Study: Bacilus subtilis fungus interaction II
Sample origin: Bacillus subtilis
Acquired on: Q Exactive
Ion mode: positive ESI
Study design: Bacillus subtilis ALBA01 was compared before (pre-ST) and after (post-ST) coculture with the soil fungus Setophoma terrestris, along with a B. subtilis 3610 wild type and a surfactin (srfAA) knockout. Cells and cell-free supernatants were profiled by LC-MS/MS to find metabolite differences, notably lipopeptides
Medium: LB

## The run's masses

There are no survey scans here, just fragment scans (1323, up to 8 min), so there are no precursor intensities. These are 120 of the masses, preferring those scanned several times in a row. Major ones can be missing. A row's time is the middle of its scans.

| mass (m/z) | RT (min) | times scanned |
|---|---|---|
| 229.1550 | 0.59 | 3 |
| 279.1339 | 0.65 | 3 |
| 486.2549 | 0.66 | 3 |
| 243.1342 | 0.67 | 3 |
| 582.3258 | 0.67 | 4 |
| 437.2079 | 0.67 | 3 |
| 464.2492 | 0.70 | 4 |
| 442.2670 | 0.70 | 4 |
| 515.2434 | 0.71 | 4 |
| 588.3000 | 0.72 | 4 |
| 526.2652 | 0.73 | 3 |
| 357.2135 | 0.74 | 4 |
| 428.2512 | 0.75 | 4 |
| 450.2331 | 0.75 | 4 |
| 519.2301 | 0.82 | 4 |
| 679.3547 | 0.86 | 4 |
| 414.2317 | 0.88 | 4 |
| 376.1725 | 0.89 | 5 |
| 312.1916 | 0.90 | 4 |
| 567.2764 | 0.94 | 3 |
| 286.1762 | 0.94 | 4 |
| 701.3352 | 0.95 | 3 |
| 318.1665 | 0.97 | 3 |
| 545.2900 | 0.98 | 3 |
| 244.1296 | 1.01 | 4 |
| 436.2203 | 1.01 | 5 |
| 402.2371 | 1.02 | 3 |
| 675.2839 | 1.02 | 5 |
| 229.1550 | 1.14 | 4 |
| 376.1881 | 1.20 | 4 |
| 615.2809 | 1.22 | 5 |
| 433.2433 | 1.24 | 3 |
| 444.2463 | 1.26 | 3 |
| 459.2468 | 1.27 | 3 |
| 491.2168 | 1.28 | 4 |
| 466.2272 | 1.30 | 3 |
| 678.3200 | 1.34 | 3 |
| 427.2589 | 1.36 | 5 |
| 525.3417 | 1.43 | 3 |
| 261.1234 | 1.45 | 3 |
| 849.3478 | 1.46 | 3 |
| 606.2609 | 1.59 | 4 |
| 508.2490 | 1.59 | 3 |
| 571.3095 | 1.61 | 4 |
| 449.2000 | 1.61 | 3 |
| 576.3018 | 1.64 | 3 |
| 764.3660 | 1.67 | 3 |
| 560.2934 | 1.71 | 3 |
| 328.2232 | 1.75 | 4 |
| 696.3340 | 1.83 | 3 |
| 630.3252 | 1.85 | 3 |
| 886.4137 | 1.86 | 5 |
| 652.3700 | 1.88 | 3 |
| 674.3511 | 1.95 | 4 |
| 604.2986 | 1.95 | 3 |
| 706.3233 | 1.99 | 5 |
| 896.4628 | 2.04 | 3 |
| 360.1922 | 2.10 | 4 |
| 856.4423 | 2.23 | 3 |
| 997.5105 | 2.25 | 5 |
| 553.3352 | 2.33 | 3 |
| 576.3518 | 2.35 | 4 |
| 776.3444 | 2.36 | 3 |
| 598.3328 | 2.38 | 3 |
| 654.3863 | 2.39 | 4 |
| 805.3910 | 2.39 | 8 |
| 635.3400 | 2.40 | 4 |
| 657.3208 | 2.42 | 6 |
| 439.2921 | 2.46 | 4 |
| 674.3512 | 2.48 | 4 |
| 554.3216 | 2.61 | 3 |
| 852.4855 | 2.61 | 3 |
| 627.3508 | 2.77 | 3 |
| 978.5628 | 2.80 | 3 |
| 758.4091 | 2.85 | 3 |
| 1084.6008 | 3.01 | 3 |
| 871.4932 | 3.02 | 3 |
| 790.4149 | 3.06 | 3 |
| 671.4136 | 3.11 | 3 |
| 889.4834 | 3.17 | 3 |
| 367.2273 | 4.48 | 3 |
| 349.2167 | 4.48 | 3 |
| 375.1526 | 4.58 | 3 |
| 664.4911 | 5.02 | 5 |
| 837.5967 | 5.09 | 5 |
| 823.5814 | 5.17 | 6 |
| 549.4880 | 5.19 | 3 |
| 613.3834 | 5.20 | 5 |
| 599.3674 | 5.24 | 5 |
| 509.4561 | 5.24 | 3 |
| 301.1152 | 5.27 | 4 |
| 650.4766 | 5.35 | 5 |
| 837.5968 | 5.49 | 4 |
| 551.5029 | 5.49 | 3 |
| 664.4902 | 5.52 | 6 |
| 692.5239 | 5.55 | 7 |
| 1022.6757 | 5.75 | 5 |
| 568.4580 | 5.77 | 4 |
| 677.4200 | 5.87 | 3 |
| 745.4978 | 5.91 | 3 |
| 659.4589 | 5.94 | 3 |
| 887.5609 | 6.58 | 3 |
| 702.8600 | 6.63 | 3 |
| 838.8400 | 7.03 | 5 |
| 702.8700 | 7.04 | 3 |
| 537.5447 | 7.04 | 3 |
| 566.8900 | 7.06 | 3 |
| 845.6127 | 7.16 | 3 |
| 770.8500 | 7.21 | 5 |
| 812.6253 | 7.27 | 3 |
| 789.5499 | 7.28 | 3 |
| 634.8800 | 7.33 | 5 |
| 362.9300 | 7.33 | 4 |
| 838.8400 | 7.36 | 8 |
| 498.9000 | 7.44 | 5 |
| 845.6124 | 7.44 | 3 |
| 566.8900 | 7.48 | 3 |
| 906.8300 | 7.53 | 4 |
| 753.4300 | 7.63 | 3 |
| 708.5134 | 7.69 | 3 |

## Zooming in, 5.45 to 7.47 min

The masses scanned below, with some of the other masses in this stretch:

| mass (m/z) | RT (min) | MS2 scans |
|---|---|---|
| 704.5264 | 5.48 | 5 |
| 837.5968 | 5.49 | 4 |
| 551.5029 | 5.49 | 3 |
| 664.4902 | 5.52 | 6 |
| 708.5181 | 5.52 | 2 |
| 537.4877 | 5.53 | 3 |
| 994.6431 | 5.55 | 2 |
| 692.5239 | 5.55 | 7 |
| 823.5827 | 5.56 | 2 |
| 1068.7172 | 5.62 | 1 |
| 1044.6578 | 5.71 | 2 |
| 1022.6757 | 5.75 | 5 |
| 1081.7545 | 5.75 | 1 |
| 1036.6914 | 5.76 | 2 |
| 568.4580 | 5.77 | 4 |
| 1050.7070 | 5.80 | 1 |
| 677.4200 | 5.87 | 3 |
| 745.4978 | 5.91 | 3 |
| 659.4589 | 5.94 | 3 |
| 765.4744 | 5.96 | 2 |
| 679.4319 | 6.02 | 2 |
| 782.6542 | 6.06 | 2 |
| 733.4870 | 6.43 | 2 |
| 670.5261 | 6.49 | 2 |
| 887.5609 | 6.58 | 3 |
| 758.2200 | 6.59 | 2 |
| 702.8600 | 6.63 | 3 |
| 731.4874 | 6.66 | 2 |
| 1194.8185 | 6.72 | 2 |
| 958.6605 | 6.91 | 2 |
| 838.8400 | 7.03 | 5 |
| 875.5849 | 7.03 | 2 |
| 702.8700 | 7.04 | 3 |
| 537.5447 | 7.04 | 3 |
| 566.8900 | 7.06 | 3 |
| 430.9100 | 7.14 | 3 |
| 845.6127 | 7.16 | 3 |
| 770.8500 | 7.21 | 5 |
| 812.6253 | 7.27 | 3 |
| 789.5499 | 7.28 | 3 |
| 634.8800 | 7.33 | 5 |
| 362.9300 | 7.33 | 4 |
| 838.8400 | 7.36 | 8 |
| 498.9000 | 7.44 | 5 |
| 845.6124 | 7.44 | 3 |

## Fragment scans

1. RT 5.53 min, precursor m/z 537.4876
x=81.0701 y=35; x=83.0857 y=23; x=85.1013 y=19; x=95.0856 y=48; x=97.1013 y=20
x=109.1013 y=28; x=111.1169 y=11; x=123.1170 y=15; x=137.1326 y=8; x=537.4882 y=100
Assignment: Formula candidates: C34H65O4+, score 0.89. Assuming C34H65O4+: assigned ions: 137.1326 C10H17+, 123.1170 C9H15+, 111.1169 C8H15+, 109.1013 C8H13+, 97.1013 C7H13+, 95.0856 C7H11+, 85.1013 C6H13+, 83.0857 C6H11+, 81.0701 C6H9+. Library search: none.

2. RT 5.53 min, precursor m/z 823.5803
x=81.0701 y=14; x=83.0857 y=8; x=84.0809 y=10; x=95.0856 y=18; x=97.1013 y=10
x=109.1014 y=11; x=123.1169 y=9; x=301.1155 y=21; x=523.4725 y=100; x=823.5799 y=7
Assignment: Tentatively CCCCCCCCCCCCCCC(=O)OCC(COP(=O)(O)OCC(O)COC(=O)C(N)CCCCN)OC(=O)CCCCCCCCCCCCCC or a related isomer (C42H83N2O11P, [M+H]+).
Peaks:
  823.5799 = C42H84N2O11P+ (precursor)
  523.4725 = C33H63O4+
  123.1169 = C9H15+
  109.1014 = C8H13+
  97.1013 = C7H13+
  95.0856 = C7H11+
  84.0809 = C5H10N+
  83.0857 = C6H11+
  81.0701 = C6H9+
Structure candidates for C42H83N2O11P [M+H]+, most likely first:
  CCCCCCCCCCCCCCC(=O)OCC(COP(=O)(O)OCC(O)COC(=O)C(N)CCCCN)OC(=O)CCCCCCCCCCCCCC (32%)
  CC(C)CCCCCCCCCCCC(=O)OCC(COP(=O)(O)OCC(O)COC(=O)C(N)CCCCN)OC(=O)CCCCCCCCCCCC(C)C (in silico) (6%)
  none of these (62%)

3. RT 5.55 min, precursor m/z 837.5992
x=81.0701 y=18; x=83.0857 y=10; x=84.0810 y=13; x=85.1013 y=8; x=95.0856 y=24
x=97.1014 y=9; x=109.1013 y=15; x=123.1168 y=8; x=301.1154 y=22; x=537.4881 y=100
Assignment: Likely formula C43H85N2O11P ([M+H]+, ion C43H86N2O11P+).
Peaks:
  537.4881 = C34H65O4+
  123.1168 = C9H15+
  109.1013 = C8H13+
  97.1014 = C7H13+
  95.0856 = C7H11+
  85.1013 = C6H13+
  84.0810 = C5H10N+
  83.0857 = C6H11+
  81.0701 = C6H9+
Structure candidates for C43H85N2O11P [M+H]+, most likely first:
  CCCCCCCCCCCCCCCC(=O)OC(COC(=O)CCCCCCCCCCCCCC)COP(=O)(O)OCC(O)COC(=O)C(N)CCCCN (17%)
  CCCCCCCCCCCCCCCC(=O)OCC(COP(=O)(O)OCC(O)COC(=O)C(N)CCCCN)OC(=O)CCCCCCCCCCCCCC (in silico) (6%)
  none of these (77%)

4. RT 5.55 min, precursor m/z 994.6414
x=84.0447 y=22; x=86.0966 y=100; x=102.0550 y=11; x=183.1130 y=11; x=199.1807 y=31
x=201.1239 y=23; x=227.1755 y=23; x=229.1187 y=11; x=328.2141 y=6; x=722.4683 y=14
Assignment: Likely formula C50H87N7O13 ([M+H]+, ion C50H88N7O13+).
Peaks:
  328.2141 = C18H26N5O+
  229.1187 = C10H17N2O4+
  227.1755 = C12H23N2O2+
  201.1239 = C9H17N2O3+
  199.1807 = C11H23N2O+
  183.1130 = C9H15N2O2+
  102.0550 = C4H8NO2+
  86.0966 = C5H12N+
  84.0447 = C4H6NO+
Structure candidates for C50H87N7O13 [M+H]+, most likely first:
  CC(C)CCCCCCCCC1CC(=O)NC(CCC(=O)O)C(=O)NC(CC(C)C)C(=O)NC(CC(C)C)C(=O)NC(C)C(=O)NC(CC(=O)O)C(=O)NC(CC(C)C)C(=O)NC(CC(C)C)C(=O)O1 (in silico) (8%)
  CCCCCCCCCCCC1CC(=O)NC(CCC(=O)O)C(=O)NC(CC(C)C)C(=O)NC(CC(C)C)C(=O)NC(C)C(=O)NC(CC(=O)O)C(=O)NC(CC(C)C)C(=O)NC(CC(C)C)C(=O)O1 (in silico) (3%)
  none of these (89%)

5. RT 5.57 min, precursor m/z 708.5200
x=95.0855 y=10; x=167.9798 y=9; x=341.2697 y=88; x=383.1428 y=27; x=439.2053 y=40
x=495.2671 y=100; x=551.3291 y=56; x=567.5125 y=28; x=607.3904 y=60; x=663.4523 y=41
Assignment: Low-mass fragments fit 95.0855 C7H11+. No formula scored well. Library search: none.

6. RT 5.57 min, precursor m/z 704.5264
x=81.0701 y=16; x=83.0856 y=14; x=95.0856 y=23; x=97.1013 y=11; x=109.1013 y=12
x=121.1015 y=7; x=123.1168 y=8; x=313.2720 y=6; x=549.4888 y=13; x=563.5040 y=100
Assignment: [M+H]+ of PE 33:1, C38H74NO8P (rule-based lipid annotation).
Peaks:
  563.5040 = C36H67O4+ loss of C2H8NO4P
  549.4888 = C35H65O4+ loss of C3H10NO4P
  123.1168 = C9H15+
  121.1015 = C9H13+
  109.1013 = C8H13+
  97.1013 = C7H13+
  95.0856 = C7H11+
  83.0856 = C6H11+
  81.0701 = C6H9+

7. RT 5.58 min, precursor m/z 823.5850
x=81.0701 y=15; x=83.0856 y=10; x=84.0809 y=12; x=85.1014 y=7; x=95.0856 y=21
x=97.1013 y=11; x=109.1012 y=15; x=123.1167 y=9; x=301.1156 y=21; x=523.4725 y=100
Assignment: Tentatively CCCCCCCCCCCCCCC(=O)OCC(COP(=O)(O)OCC(O)COC(=O)C(N)CCCCN)OC(=O)CCCCCCCCCCCCCC or a related isomer (C42H83N2O11P, [M+H]+).
Peaks:
  523.4725 = C33H63O4+
  123.1167 = C9H15+
  109.1012 = C8H13+
  97.1013 = C7H13+
  95.0856 = C7H11+
  85.1014 = C6H13+
  84.0809 = C5H10N+
  83.0856 = C6H11+
  81.0701 = C6H9+
Structure candidates for C42H83N2O11P [M+H]+, most likely first:
  CCCCCCCCCCCCCCC(=O)OCC(COP(=O)(O)OCC(O)COC(=O)C(N)CCCCN)OC(=O)CCCCCCCCCCCCCC (32%)
  CC(C)CCCCCCCCCCCC(=O)OCC(COP(=O)(O)OCC(O)COC(=O)C(N)CCCCN)OC(=O)CCCCCCCCCCCC(C)C (in silico) (6%)
  none of these (62%)

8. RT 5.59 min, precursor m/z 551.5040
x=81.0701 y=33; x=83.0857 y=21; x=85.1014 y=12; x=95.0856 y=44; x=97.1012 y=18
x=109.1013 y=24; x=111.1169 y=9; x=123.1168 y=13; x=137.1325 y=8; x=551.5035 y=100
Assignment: Best ion formula, uncertain: C35H67O4+. Class: Glycerolipids.
Peaks:
  551.5035 = C35H67O4+ (precursor)
  137.1325 = C10H17+
  123.1168 = C9H15+
  111.1169 = C8H15+
  109.1013 = C8H13+
  97.1012 = C7H13+
  95.0856 = C7H11+
  85.1014 = C6H13+
  83.0857 = C6H11+
  81.0701 = C6H9+

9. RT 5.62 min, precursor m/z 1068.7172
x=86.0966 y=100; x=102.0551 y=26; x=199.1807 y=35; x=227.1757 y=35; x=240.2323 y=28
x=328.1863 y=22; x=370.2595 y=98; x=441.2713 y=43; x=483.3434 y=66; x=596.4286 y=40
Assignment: Best ion formula, uncertain: C54H98N7O14+. This ion alone may not settle the call.
Peaks:
  328.1863 = C15H26N3O5+
  240.2323 = C15H30NO+
  227.1757 = C12H23N2O2+
  199.1807 = C11H23N2O+
  102.0551 = C4H8NO2+
  86.0966 = C5H12N+

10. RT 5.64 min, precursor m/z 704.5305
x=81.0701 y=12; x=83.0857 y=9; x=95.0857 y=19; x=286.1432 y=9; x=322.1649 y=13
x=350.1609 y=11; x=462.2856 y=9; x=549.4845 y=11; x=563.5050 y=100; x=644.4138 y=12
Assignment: Best ion formula, uncertain: C38H74NO10+. The call may need more than this one scan.
Peaks:
  563.5050 = C36H67O4+ loss of C2H7NO6
  350.1609 = C18H24NO6+
  322.1649 = C17H24NO5+
  286.1432 = C17H20NO3+
  95.0857 = C7H11+
  83.0857 = C6H11+
  81.0701 = C6H9+
Structure candidates for C38H73NO10 [M+H]+, most likely first:
  Alpha-Galactouronosylceramide II, CCCCCCCCCCCCCCCC(O)C(COC1OC(C(=O)O)C(O)C(O)C1O)NC(=O)C(O)CCCCCCCCCCCC (44%)
  none of these (56%)

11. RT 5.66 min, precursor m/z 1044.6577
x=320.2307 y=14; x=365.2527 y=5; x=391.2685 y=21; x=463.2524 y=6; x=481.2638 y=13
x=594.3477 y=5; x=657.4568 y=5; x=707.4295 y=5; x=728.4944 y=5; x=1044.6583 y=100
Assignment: C52H91N7O13, seen as [M+Na]+. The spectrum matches Surfactin B, C1(=O)NC(CC(=O)O)C(=O)NC(CC(C)C)C(=O)NC(CC(C)C)C(=O)OC(CCCCCCCCC(C)C)CC(=O)NC(CCC(=O)O)C(=O)NC(CC(C)C)C(=O)NC(CC(C)C)C(=O)NC1C(C)C (MSI level 2). Chain isomers are possible.

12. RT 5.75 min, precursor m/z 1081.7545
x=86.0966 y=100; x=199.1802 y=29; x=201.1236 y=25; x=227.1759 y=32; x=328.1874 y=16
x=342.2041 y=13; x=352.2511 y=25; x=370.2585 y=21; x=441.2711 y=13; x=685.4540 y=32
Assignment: Likely formula C55H97N7O13 ([M+NH4]+, ion C55H101N8O13+). Class: Peptidomimetics.
Peaks:
  370.2585 = C20H36NO5+
  227.1759 = C12H23N2O2+
  201.1236 = C9H17N2O3+
  199.1802 = C11H23N2O+
  86.0966 = C5H12N+

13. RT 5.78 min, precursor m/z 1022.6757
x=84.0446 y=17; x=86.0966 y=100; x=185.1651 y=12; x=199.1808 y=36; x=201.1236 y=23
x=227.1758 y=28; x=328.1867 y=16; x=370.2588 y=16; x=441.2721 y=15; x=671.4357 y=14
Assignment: Appears at about the same time as scan 11, and the two masses fit one molecule, C52H91N7O13, as [M+Na]+ there and [M+H]+ here. The ion is then C52H92N7O13+.
Peaks:
  441.2721 = C21H37N4O6+
  370.2588 = C20H36NO5+
  328.1867 = C15H26N3O5+
  227.1758 = C12H23N2O2+
  201.1236 = C9H17N2O3+
  199.1808 = C11H23N2O+
  185.1651 = C10H21N2O+
  86.0966 = C5H12N+
  84.0446 = C4H6NO+
Structure candidates for C52H91N7O13 [M+H]+, most likely first:
  CC(C)CCCCCCCCCC1CC(=O)NC(CCC(=O)O)C(=O)NC(CC(C)C)C(=O)NC(CC(C)C)C(=O)NC(C(C)C)C(=O)NC(CC(=O)O)C(=O)NC(CC(C)C)C(=O)NC(C(C)C)C(=O)O1 (44%)
  CCC(C)CCCCCCCCC1CC(=O)NC(CCC(=O)O)C(=O)NC(CC(C)C)C(=O)NC(CC(C)C)C(=O)NC(C(C)C)C(=O)NC(CC(=O)O)C(=O)NC(CC(C)C)C(=O)NC(C(C)C)C(=O)O1 (12%)
  CCCCCCCCCCCCCC1OC(=O)C(CC(C)C)NC(=O)C(CC(C)C)NC(=O)C(CC(=O)O)NC(=O)C(C(C)C)NC(=O)C(CC(C)C)NC(=O)C(C(C)C)NC(=O)C(CCC(=O)O)NC1=O (4%)
  none of these (40%)

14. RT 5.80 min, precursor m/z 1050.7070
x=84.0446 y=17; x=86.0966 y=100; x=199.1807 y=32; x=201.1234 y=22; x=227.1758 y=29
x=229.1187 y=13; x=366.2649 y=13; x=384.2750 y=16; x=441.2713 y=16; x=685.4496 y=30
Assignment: Likely formula C54H95N7O13 ([M+H]+, ion C54H96N7O13+).
Peaks:
  229.1187 = C10H17N2O4+
  227.1758 = C12H23N2O2+
  201.1234 = C9H17N2O3+
  199.1807 = C11H23N2O+
  86.0966 = C5H12N+
  84.0446 = C4H6NO+
Structure candidates for C54H95N7O13 [M+H]+, most likely first:
  Surfactin D, CC(C)CCCCCCCCCCC1CC(=O)NC(CCC(=O)O)C(=O)NC(CC(C)C)C(=O)NC(CC(C)C)C(=O)NC(C(C)C)C(=O)NC(CC(=O)O)C(=O)NC(CC(C)C)C(=O)NC(CC(C)C)C(=O)O1 (15%)
  CCCCCCCCCCCCCC1CC(=O)NC(CCC(=O)O)C(=O)NC(CC(C)C)C(=O)NC(CC(C)C)C(=O)NC(C(C)C)C(=O)NC(CC(=O)O)C(=O)NC(CC(C)C)C(=O)NC(CC(C)C)C(=O)O1 (in silico) (14%)
  CCC(C)C1NC(=O)C(CC(C)C)NC(=O)C(CC(=O)O)NC(=O)C(C(C)C)NC(=O)C(CC(C)C)NC(=O)C(CC(C)C)NC(=O)C(CCC(=O)O)NC(=O)CC(CCCCCCCCCCC(C)C)OC1=O (in silico) (4%)
  none of these (67%)

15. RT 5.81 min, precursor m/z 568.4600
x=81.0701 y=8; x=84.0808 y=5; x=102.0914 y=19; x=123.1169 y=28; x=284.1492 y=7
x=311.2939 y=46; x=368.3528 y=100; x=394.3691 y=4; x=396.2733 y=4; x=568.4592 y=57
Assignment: Likely formula C33H61NO6 ([M+H]+, ion C33H62NO6+).
Peaks:
  568.4592 = C33H62NO6+ (precursor)
  394.3691 = C25H48NO2+ loss of C8H14O4
  368.3528 = C23H46NO2+
  311.2939 = C20H39O2+
  284.1492 = C14H22NO5+
  123.1169 = C9H15+
  102.0914 = C5H12NO+
  84.0808 = C5H10N+
  81.0701 = C6H9+
Structure candidates for C33H61NO6 [M+H]+, most likely first:
  CCCCCCCCCCCCCCCCCC(=O)OCCN1C(C)(C)CC(OC(=O)CCC(=O)O)CC1(C)C (in silico) (22%)
  none of these (78%)

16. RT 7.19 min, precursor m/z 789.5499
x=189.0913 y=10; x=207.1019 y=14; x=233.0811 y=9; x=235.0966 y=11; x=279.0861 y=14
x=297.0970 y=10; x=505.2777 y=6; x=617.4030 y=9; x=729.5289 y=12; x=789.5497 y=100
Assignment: Precursor loses C2H4O2 to 729.5289. No formula scored well. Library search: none.

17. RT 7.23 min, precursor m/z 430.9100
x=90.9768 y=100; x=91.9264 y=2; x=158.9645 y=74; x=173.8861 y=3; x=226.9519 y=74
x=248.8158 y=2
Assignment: Reads as salt cluster ion.

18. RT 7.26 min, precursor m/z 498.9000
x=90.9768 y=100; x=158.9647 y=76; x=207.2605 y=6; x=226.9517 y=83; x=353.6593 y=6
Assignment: Reads as salt cluster ion.

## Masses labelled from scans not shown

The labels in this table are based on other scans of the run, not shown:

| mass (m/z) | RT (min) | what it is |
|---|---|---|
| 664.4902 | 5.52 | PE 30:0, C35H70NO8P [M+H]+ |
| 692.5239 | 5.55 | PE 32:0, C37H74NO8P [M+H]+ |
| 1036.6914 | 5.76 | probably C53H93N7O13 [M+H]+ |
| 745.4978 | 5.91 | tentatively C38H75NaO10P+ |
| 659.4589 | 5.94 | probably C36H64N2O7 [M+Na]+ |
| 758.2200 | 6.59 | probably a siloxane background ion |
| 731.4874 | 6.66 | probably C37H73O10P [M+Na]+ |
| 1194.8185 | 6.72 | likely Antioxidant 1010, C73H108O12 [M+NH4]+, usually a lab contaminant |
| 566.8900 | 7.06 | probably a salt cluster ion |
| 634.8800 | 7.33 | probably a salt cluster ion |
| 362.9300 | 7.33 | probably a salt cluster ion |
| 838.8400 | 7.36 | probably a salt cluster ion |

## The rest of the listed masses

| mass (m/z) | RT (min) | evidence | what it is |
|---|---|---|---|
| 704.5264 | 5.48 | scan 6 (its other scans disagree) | PE 33:1, C38H74NO8P [M+H]+ |
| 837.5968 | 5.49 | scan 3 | probably C43H85N2O11P [M+H]+ |
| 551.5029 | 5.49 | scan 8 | tentatively C35H67O4+ |
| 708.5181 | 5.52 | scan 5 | unknown |
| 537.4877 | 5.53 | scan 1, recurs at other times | unknown (perhaps background, or a peak's tail) |
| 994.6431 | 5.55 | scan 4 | probably C50H87N7O13 [M+H]+ |
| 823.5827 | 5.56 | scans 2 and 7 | tentatively CCCCCCCCCCCCCCC(=O)OCC(COP(=O)(O)OCC(O)COC(=O)C(N)CCCCN)OC(=O)CCCCCCCCCCCCCC or an isomer, C42H83N2O11P [M+H]+ |
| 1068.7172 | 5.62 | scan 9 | tentatively C54H98N7O14+ |
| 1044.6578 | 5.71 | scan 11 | putatively Surfactin B or an isomer, C52H91N7O13 [M+Na]+ |
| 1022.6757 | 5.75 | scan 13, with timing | probably [M+H]+ of the molecule that gives 1044.6578 (putatively Surfactin B or an isomer) |
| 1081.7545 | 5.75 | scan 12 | probably C55H97N7O13 [M+NH4]+ |
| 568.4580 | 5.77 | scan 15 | probably C33H61NO6 [M+H]+ |
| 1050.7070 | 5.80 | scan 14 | probably C54H95N7O13 [M+H]+ |
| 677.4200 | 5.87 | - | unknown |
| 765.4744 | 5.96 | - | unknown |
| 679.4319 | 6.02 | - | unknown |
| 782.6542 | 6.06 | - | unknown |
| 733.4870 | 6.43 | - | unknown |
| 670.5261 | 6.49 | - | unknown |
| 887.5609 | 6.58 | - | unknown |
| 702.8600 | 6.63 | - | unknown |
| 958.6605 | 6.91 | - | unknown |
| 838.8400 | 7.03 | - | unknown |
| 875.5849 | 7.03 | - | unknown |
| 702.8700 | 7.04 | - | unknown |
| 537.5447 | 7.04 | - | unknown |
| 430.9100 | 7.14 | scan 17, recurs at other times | probably a salt cluster ion (perhaps background, or a peak's tail) |
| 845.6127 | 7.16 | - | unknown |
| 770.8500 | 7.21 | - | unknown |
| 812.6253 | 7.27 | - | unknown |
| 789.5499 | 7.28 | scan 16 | unknown |
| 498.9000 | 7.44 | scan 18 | probably a salt cluster ion |
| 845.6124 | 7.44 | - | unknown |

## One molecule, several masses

- At 5.71 min, 2 masses probably come from one molecule, putatively Surfactin B or an isomer (C52H91N7O13): 1044.6578 [M+Na]+ and 1022.6757 [M+H]+.